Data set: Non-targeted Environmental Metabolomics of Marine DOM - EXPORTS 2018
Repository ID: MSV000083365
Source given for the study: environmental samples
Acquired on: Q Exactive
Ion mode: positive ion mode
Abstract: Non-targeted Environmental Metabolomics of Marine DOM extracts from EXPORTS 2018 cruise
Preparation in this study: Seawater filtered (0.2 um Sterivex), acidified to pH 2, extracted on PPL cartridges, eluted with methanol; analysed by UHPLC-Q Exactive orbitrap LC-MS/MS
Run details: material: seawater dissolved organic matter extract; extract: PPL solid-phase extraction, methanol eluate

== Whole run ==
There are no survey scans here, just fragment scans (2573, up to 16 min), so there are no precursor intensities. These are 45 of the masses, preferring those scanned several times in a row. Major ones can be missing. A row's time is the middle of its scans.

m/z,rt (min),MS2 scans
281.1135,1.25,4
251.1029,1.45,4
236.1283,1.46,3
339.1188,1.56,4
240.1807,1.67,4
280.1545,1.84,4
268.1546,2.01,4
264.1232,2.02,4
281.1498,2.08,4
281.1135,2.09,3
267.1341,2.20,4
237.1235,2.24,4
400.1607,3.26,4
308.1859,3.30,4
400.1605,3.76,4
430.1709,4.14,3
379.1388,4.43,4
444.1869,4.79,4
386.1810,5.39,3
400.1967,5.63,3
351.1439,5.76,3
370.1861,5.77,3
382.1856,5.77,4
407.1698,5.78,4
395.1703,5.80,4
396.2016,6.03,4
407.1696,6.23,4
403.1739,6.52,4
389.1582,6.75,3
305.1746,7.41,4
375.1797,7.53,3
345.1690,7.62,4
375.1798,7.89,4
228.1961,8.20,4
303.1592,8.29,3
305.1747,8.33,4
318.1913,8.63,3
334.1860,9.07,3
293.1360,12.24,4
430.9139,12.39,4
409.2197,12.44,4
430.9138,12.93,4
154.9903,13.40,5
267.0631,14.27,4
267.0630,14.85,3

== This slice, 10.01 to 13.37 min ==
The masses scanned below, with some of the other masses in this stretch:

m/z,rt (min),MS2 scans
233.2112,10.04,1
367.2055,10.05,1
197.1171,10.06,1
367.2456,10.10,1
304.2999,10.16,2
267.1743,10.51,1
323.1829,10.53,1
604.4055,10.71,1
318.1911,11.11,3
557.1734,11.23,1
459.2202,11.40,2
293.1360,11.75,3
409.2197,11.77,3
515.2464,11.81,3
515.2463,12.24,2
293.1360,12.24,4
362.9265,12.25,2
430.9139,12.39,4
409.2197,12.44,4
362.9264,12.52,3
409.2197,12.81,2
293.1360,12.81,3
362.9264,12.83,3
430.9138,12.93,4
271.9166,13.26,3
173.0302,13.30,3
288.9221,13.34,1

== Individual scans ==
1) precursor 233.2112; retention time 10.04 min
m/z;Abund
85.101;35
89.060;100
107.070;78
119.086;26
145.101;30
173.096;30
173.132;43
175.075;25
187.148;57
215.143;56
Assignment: Ion C13H29O3+, likely [M+H]+ of C13H28O3; structure open.

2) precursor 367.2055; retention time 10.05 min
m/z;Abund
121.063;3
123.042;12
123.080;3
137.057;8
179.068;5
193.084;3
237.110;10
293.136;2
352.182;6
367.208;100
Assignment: No annotation.

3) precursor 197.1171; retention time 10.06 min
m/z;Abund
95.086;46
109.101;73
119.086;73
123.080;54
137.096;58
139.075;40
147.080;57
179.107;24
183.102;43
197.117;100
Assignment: Composition C11H17O3+; not identified further. A better scan would help confirm this.
Assigned peaks: 197.117 C11H17O3+ (precursor) | 183.102 C10H15O3+ loss of CH2 | 179.107 C11H15O2+ loss of H2O | 147.080 C10H11O+ | 139.075 C8H11O2+ loss of C3H6O | 137.096 C9H13O+ loss of C2H4O2 | 119.086 C9H11+ loss of C2H6O3 | 109.101 C8H13+ loss of C3H4O3 | 95.086 C7H11+

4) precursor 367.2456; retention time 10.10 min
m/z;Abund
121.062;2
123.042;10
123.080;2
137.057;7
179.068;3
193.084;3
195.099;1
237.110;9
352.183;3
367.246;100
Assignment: Ion C19H36NaO5+, likely [M+Na]+ of C19H36O5; structure open.
Assigned peaks: 367.246 C19H36NaO5+ (precursor) | 237.110 C11H18NaO4+ | 195.099 C9H16NaO3+ | 193.084 C9H14NaO3+ | 179.068 C8H12NaO3+ | 137.057 C6H10NaO2+ | 123.042 C5H8NaO2+ | 121.062 C6H10NaO+

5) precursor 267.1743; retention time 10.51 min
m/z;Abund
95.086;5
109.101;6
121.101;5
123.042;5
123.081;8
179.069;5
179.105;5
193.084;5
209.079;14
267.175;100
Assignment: Best ion formula, uncertain: C19H23O+. This spectrum alone may not be enough to confirm it.
Assigned peaks: 267.175 C19H23O+ (precursor) | 121.101 C9H13+ | 109.101 C8H13+ | 95.086 C7H11+

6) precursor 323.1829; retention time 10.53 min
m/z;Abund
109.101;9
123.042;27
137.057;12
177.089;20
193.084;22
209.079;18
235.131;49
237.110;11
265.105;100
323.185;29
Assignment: Best ion formula, uncertain: C16H28NaO5+.
Assigned peaks: 323.185 C16H28NaO5+ (precursor) | 265.105 C12H18NaO5+ loss of C4H10 | 237.110 C11H18NaO4+ loss of C5H10O | 235.131 C12H20NaO3+ loss of C4H8O2 | 209.079 C9H14NaO4+ | 193.084 C9H14NaO3+ | 177.089 C9H14NaO2+ | 137.057 C6H10NaO2+ | 123.042 C5H8NaO2+ | 109.101 C8H13+

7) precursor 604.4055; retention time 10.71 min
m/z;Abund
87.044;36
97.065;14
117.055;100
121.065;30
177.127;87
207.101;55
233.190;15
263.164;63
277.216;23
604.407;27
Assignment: Ion C31H58NO10+, likely [M+NH4]+ of C31H54O10; structure open. A better scan would help confirm this.
Ranked candidates for C31H54O10 [M+NH4]+: COC(=O)COCCOCCOCCOCCOCCOCCOCCOc1ccc(C(C)(C)CC(C)(C)C)cc1 (in silico): 0.15 | CCCCCCCCc1ccc(OCCOCCOCCOCCOCCOCCOCCOCC(=O)OC)cc1: 0.09 | something else: 0.76
Assigned peaks: 604.407 C31H58NO10+ (precursor) | 277.216 C18H29O2+ | 263.164 C16H23O3+ | 233.190 C16H25O+ | 207.101 C12H15O3+ | 177.127 C12H17O+ | 121.065 C8H9O+ | 117.055 C5H9O3+ | 97.065 C6H9O+ | 87.044 C4H7O2+

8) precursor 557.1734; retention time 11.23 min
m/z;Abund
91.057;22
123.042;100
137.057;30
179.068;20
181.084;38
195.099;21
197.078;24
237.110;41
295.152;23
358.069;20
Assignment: No annotation.

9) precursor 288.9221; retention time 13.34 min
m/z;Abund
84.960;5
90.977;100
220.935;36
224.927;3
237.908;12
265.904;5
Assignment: Reads as inorganic or metal-containing ion.

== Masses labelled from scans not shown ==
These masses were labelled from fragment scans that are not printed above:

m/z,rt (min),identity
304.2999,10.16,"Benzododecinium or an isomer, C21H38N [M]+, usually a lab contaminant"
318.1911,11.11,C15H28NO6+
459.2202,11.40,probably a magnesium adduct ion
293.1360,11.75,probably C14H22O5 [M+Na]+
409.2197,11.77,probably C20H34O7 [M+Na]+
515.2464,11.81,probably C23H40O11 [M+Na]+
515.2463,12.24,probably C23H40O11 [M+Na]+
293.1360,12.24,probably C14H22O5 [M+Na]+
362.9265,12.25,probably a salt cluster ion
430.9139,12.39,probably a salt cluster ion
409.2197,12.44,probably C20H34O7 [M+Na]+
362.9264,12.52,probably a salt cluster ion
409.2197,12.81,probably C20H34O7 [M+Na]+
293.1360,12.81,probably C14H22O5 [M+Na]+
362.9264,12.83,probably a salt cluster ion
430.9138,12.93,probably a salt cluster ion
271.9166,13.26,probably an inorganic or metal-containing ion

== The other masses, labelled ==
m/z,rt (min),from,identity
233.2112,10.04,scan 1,probably C13H28O3 [M+H]+
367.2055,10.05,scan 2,unknown
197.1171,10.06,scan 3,probably C11H17O3+
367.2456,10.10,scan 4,probably C19H36O5 [M+Na]+
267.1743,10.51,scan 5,tentatively C19H23O+
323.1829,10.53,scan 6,tentatively C16H28NaO5+
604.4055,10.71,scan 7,"probably C31H54O10 [M+NH4]+, in a PEG-type series, so probably a contaminant"
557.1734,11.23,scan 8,unknown
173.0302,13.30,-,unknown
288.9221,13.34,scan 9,probably an inorganic or metal-containing ion